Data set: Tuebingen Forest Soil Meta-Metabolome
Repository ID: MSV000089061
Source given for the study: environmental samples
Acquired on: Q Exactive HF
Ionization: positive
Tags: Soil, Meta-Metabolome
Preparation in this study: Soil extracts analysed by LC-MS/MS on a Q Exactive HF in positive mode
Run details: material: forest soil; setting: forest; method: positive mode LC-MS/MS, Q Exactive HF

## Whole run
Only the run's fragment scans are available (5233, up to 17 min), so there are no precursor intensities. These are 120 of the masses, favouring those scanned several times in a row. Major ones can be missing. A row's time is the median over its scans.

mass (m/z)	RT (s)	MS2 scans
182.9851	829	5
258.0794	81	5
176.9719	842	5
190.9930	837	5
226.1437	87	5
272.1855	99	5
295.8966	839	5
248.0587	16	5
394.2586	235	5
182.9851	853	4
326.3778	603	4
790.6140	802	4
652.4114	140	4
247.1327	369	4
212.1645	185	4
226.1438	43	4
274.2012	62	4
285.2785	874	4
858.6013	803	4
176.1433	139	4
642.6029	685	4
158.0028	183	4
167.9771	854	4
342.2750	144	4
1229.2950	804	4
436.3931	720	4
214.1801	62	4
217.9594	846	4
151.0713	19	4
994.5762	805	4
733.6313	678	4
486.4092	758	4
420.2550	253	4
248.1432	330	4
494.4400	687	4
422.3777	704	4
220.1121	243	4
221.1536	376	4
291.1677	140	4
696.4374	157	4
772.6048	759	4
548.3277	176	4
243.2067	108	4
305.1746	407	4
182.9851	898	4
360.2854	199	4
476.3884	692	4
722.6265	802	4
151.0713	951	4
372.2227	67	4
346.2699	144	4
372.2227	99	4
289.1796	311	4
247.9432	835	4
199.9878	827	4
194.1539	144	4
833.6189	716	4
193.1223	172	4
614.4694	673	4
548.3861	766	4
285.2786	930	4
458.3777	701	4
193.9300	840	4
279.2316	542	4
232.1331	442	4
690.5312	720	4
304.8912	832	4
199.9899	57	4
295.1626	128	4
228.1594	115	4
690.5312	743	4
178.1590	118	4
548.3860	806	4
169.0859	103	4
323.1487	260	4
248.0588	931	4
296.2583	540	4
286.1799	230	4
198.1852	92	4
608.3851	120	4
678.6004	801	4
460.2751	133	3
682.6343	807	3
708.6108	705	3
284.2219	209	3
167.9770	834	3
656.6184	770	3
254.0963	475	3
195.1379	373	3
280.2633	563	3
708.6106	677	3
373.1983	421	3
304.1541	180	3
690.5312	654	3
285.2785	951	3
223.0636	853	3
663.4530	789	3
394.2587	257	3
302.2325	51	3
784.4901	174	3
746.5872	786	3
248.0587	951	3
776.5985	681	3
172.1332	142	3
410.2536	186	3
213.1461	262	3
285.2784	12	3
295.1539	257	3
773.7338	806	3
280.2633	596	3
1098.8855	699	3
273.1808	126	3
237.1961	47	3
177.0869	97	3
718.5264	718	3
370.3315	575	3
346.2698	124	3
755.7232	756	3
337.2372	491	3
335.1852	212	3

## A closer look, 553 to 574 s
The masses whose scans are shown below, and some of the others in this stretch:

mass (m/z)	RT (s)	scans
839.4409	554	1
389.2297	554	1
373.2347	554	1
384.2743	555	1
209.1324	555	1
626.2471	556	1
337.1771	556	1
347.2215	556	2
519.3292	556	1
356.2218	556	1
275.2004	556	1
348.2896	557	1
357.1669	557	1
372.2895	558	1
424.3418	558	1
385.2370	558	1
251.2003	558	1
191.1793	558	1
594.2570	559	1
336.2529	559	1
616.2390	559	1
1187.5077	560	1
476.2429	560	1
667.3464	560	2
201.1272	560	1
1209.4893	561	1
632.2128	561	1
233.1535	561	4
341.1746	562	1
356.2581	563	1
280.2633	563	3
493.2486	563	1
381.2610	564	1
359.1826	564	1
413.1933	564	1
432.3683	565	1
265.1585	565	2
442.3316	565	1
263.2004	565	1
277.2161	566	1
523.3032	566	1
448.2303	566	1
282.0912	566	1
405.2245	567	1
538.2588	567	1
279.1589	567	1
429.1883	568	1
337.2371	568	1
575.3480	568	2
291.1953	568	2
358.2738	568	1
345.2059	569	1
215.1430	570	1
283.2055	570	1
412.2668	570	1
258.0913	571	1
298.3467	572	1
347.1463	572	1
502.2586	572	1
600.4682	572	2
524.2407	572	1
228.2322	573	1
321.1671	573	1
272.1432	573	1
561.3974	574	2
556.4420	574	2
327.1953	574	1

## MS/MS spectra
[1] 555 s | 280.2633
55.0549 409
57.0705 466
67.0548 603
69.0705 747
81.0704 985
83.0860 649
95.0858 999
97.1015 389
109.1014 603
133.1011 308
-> Tentatively the lipid FA 18:2 amide (C18H33NO, [M+H]+).
Annotated peaks: 109.1014 C8H13+; 97.1015 C7H13+; 95.0858 C7H11+; 83.0860 C6H11+; 81.0704 C6H9+; 69.0705 C5H9+; 67.0548 C5H7+; 57.0705 C4H9+; 55.0549 C4H7+

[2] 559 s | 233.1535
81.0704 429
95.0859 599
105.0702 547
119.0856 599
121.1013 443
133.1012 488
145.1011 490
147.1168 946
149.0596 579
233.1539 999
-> Composition C15H21O2+; not identified further.
Annotated peaks: 233.1539 precursor; 149.0596 C9H9O2+ (C6H12 lost); 119.0856 C9H11+; 105.0702 C8H9+; 95.0859 C7H11+; 81.0704 C6H9+

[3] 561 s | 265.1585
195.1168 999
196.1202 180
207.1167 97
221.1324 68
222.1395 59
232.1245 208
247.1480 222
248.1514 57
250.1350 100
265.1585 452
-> Composition C19H21O+; not identified further.
Annotated peaks: 265.1585 precursor; 247.1480 C19H19+ (H2O lost); 232.1245 C18H16+•; 221.1324 C17H17+ (C2H4O lost); 207.1167 C16H15+ (C3H6O lost); 195.1168 C15H15+ (C4H6O lost)

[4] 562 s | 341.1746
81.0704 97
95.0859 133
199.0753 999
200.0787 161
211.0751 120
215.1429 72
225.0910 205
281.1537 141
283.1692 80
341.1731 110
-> Composition C21H25O4+; not identified further.
Annotated peaks: 341.1731 precursor; 283.1692 C19H23O2+ (C2H2O2 lost); 281.1537 C19H21O2+ (C2H4O2 lost); 225.0910 C15H13O2+; 215.1429 C15H19O+; 211.0751 C14H11O2+; 199.0753 C13H11O2+; 95.0859 C7H11+; 81.0704 C6H9+

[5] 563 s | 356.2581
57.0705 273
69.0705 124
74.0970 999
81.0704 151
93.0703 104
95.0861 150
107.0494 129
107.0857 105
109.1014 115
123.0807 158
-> Composition C23H34NO2+; not identified further.
Annotated peaks: 123.0807 C8H11O+; 109.1014 C8H13+; 107.0857 C8H11+; 107.0494 C7H7O+; 95.0861 C7H11+; 93.0703 C7H9+; 81.0704 C6H9+; 74.0970 C4H12N+; 69.0705 C5H9+; 57.0705 C4H9+

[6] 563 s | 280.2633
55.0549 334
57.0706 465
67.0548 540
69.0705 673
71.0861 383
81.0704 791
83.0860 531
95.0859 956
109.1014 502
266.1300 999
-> Likely formula C18H30O ([M+NH4]+, ion C18H34NO+).
Annotated peaks: 109.1014 C8H13+; 95.0859 C7H11+; 83.0860 C6H11+; 81.0704 C6H9+; 71.0861 C5H11+; 69.0705 C5H9+; 67.0548 C5H7+; 57.0706 C4H9+; 55.0549 C4H7+

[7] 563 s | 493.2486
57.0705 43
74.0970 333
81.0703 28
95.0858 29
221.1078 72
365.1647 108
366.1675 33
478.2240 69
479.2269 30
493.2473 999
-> Formula candidates: C32H33N2O3+, score 0.80. If right, neutral C32H32N2O3, [M+H]+. Assuming C32H33N2O3+: assigned ions: 365.1647 C25H21N2O+, 221.1078 C15H13N2+, 95.0858 C7H11+, 81.0703 C6H9+, 74.0970 C4H12N+, 57.0705 C4H9+.

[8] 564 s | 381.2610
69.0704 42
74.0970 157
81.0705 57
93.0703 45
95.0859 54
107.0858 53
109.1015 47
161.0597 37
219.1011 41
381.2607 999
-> Low-mass fragments fit 109.1015 C8H13+, 107.0858 C8H11+, 95.0859 C7H11+, 93.0703 C7H9+, 81.0705 C6H9+, 74.0970 C4H12N+, 69.0704 C5H9+.

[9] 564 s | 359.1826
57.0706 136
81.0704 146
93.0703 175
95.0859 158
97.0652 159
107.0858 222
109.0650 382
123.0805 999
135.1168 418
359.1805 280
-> Composition C19H28NaO5+; not identified further. Another ion of the same compound would help confirm this.
Annotated peaks: 359.1805 precursor; 135.1168 C10H15+; 123.0805 C8H11O+; 109.0650 C7H9O+; 107.0858 C8H11+; 97.0652 C6H9O+; 95.0859 C7H11+; 93.0703 C7H9+; 81.0704 C6H9+; 57.0706 C4H9+

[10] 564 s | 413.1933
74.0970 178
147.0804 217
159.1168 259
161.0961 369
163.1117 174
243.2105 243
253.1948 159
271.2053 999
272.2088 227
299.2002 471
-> Ion formula probably C22H30NaO6+.
Annotated peaks: 299.2002 C20H27O2+; 271.2053 C19H27O+; 253.1948 C19H25+; 243.2105 C18H27+; 163.1117 C11H15O+; 161.0961 C11H13O+; 147.0804 C10H11O+

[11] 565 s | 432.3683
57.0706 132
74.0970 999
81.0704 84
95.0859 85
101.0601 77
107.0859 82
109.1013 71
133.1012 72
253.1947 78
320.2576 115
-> Ion formula probably C24H50NO5+.
Annotated peaks: 109.1013 C8H13+; 107.0859 C8H11+; 101.0601 C5H9O2+; 95.0859 C7H11+; 81.0704 C6H9+; 74.0970 C4H12N+; 57.0706 C4H9+

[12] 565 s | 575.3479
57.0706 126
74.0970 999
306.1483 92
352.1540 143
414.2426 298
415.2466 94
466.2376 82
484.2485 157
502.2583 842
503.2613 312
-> Low-mass fragments fit 74.0970 C4H12N+.

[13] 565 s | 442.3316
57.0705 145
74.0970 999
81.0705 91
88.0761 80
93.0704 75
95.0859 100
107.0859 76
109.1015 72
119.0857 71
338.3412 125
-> Composition C28H44NO3+; not identified further.
Annotated peaks: 119.0857 C9H11+; 109.1015 C8H13+; 107.0859 C8H11+; 95.0859 C7H11+; 93.0704 C7H9+; 81.0705 C6H9+; 57.0705 C4H9+

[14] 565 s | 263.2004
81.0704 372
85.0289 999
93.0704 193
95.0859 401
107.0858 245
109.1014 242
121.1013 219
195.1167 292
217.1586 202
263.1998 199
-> Composition C17H27O2+; not identified further.
Annotated peaks: 263.1998 precursor; 217.1586 C15H21O+ (C2H6O lost); 109.1014 C8H13+; 107.0858 C8H11+; 95.0859 C7H11+; 93.0704 C7H9+; 85.0289 C4H5O2+; 81.0704 C6H9+

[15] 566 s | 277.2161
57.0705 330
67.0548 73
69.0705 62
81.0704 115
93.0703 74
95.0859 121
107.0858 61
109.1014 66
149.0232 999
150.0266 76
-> Composition C18H29O2+; not identified further. Some main peaks are unassigned, so the spectrum may be mixed.

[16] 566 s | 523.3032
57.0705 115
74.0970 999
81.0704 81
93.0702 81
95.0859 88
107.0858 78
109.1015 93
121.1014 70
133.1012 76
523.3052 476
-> Composition C30H44NaO6+; not identified further. Another ion of the same compound would help confirm this. Some main peaks are unassigned, so the spectrum may be mixed.

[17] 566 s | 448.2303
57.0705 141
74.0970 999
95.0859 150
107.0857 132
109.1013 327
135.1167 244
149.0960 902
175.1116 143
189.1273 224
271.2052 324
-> Formula candidates: C22H35NNaO7+, score 0.22. Low-mass fragments fit 149.0960 C10H13O+, 135.1167 C10H15+, 109.1013 C8H13+, 107.0857 C8H11+, 95.0859 C7H11+, 74.0970 C4H12N+.

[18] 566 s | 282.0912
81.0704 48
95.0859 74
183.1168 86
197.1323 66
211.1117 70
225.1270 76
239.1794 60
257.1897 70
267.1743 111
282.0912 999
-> Low-mass fragments fit 95.0859 C7H11+, 81.0704 C6H9+.

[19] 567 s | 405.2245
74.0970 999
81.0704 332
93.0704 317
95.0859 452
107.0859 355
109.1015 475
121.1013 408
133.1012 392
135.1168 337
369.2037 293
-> Composition C21H34NaO6+; not identified further. Another ion of the same compound would help confirm this.
Annotated peaks: 135.1168 C10H15+; 109.1015 C8H13+; 107.0859 C8H11+; 95.0859 C7H11+; 93.0704 C7H9+; 81.0704 C6H9+

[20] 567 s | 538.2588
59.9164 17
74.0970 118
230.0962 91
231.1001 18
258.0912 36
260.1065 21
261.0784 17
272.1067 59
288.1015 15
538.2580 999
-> Low-mass fragments fit 74.0970 C4H12N+.

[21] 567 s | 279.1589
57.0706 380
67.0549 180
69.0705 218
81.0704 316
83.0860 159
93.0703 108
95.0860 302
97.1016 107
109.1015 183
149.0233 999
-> Tentatively Dibutyl phthalate, CCCCOC(=O)c1ccccc1C(=O)OCCCC or a related isomer (C16H22O4, [M+H]+). Class: Benzene and substituted derivatives.
Annotated peaks: 149.0233 C8H5O3+; 109.1015 C8H13+; 97.1016 C7H13+; 95.0860 C7H11+; 93.0703 C7H9+; 83.0860 C6H11+; 81.0704 C6H9+; 69.0705 C5H9+; 67.0549 C5H7+; 57.0706 C4H9+

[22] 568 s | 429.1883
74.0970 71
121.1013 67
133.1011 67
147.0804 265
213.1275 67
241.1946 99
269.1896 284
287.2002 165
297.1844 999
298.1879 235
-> Low-mass fragments fit 147.0804 C10H11O+, 74.0970 C4H12N+.

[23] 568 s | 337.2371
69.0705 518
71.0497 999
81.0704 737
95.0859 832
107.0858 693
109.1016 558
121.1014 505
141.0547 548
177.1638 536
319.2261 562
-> Likely formula C20H32O4 ([M+H]+, ion C20H33O4+).
Annotated peaks: 177.1638 C13H21+; 141.0547 C7H9O3+; 109.1016 C8H13+; 107.0858 C8H11+; 95.0859 C7H11+; 81.0704 C6H9+; 71.0497 C4H7O+; 69.0705 C5H9+

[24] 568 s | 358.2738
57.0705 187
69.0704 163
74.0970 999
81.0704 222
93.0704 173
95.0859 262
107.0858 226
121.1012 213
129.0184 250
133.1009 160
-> Composition C23H36NO2+; not identified further.
Annotated peaks: 107.0858 C8H11+; 95.0859 C7H11+; 93.0704 C7H9+; 81.0704 C6H9+; 74.0970 C4H12N+; 69.0704 C5H9+; 57.0705 C4H9+

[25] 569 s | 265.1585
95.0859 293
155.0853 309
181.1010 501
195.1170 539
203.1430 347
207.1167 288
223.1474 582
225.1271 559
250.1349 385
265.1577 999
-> Composition C19H21O+; not identified further.
Annotated peaks: 265.1577 precursor; 250.1349 C18H18O+•; 225.1271 C16H17O+ (C3H4 lost); 207.1167 C16H15+ (C3H6O lost); 195.1170 C15H15+ (C4H6O lost); 181.1010 C14H13+ (C5H8O lost); 155.0853 C12H11+; 95.0859 C7H11+

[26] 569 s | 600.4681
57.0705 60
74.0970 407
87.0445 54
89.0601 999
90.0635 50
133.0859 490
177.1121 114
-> Composition C30H66NO10+; not identified further. Class: Organooxygen compounds.
Annotated peaks: 177.1121 C8H17O4+; 89.0601 C4H9O2+; 87.0445 C4H7O2+; 57.0705 C4H9+

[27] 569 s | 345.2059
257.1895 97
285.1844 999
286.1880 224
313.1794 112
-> Likely formula C21H28O4 ([M+H]+, ion C21H29O4+).
Annotated peaks: 313.1794 C20H25O3+ (CH4O lost); 285.1844 C19H25O2+ (C2H4O2 lost); 257.1895 C18H25O+ (C3H4O3 lost)
Chance of each structure for C21H28O4 [M+H]+: C=CC1(C)CC(=O)C2=C(C1)C(=O)CC1C(C)(C(=O)OC)CCCC21C, p=15%; not listed, p=85%

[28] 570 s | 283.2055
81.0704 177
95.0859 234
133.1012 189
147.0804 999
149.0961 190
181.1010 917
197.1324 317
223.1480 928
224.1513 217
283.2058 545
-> Composition C20H27O+; not identified further.
Annotated peaks: 283.2058 precursor; 223.1480 C17H19+ (C3H8O lost); 197.1324 C15H17+ (C5H10O lost); 181.1010 C14H13+; 149.0961 C10H13O+; 147.0804 C10H11O+; 95.0859 C7H11+; 81.0704 C6H9+

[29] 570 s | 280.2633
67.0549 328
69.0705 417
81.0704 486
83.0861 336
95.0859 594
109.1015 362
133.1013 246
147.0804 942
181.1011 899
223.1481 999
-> Composition C18H34NO+; not identified further.
Annotated peaks: 109.1015 C8H13+; 95.0859 C7H11+; 83.0861 C6H11+; 81.0704 C6H9+; 69.0705 C5H9+; 67.0549 C5H7+

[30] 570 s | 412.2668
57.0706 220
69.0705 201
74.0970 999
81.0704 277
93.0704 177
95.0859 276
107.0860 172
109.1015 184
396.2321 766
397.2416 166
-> Low-mass fragments fit 109.1015 C8H13+, 107.0860 C8H11+, 95.0859 C7H11+, 93.0704 C7H9+, 81.0704 C6H9+, 69.0705 C5H9+.

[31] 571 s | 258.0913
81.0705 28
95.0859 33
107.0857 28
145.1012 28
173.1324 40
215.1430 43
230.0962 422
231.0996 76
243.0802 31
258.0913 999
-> Formula candidates: C18H12NO+, score 0.66. Mass differences fit CO to 230.0962. Low-mass fragments fit 107.0857 C8H11+, 95.0859 C7H11+, 81.0705 C6H9+.

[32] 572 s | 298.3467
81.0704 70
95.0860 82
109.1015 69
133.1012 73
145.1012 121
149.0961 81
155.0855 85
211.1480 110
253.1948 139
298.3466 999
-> Composition C20H44N+; not identified further. This scan alone may not settle the call.

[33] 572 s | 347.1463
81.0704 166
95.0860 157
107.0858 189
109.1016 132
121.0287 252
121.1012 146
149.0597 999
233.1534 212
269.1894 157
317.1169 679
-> Ion formula probably C17H24NaO6+.
Annotated peaks: 233.1534 C15H21O2+; 149.0597 C9H9O2+; 121.0287 C7H5O2+; 109.1016 C8H13+; 107.0858 C8H11+; 95.0860 C7H11+; 81.0704 C6H9+

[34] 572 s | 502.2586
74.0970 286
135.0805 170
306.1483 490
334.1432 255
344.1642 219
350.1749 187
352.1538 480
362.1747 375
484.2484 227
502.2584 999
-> Mass differences fit H2O to 484.2484. Low-mass fragments fit 135.0805 C9H11O+, 74.0970 C4H12N+.

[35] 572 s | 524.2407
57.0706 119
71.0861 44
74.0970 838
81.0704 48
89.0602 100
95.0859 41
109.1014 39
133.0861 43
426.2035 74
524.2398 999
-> Formula candidates: C26H39NO8P+, score 0.27. Low-mass fragments fit 89.0602 C4H9O2+, 81.0704 C6H9+, 74.0970 C4H12N+, 71.0861 C5H11+.

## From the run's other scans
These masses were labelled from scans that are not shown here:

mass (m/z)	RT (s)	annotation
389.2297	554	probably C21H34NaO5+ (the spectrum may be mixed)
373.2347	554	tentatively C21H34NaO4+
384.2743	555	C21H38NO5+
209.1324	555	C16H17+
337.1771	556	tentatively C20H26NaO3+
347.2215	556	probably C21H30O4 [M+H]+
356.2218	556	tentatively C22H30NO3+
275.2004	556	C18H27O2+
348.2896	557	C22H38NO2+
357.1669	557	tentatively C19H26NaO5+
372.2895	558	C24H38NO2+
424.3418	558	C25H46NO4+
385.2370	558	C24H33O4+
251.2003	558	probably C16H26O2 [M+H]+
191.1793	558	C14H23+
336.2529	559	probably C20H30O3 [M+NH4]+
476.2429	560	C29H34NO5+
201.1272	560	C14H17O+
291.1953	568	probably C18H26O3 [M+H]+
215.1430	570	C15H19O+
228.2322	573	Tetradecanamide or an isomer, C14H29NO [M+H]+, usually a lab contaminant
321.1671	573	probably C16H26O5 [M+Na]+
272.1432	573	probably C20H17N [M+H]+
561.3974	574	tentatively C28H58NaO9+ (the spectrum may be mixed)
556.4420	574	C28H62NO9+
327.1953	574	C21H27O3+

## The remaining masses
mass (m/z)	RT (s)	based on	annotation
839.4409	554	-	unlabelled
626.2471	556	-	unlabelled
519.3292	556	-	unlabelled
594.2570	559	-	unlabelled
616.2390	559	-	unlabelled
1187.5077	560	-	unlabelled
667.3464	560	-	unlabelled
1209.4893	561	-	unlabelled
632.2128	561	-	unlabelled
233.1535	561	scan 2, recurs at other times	C15H21O2+ (perhaps background, or a peak's tail)
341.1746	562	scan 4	C21H25O4+
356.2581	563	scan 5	C23H34NO2+
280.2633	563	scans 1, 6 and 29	tentatively FA 18:2 amide, C18H33NO [M+H]+
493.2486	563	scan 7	unlabelled
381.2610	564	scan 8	unlabelled
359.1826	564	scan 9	probably C19H28NaO5+
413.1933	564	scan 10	tentatively C22H30NaO6+
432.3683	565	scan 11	tentatively C24H50NO5+
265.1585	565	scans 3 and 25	C19H21O+
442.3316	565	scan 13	C28H44NO3+
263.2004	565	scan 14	C17H27O2+
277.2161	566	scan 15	probably C18H29O2+ (the spectrum may be mixed)
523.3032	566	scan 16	probably C30H44NaO6+ (the spectrum may be mixed)
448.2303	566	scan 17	unlabelled
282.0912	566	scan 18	unlabelled
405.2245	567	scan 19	probably C21H34NaO6+
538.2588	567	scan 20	unlabelled
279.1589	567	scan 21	tentatively Dibutyl phthalate or an isomer, C16H22O4 [M+H]+, usually a lab contaminant
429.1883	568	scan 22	unlabelled
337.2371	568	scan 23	probably C20H32O4 [M+H]+
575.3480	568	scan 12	unlabelled
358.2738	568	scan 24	C23H36NO2+
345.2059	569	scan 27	probably C21H28O4 [M+H]+
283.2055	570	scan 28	C20H27O+
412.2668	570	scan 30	unlabelled
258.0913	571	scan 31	unlabelled
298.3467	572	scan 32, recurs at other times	probably C20H44N+ (perhaps background, or a peak's tail)
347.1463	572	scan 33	tentatively C17H24NaO6+
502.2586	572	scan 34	unlabelled
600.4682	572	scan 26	C30H66NO10+
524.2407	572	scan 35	unlabelled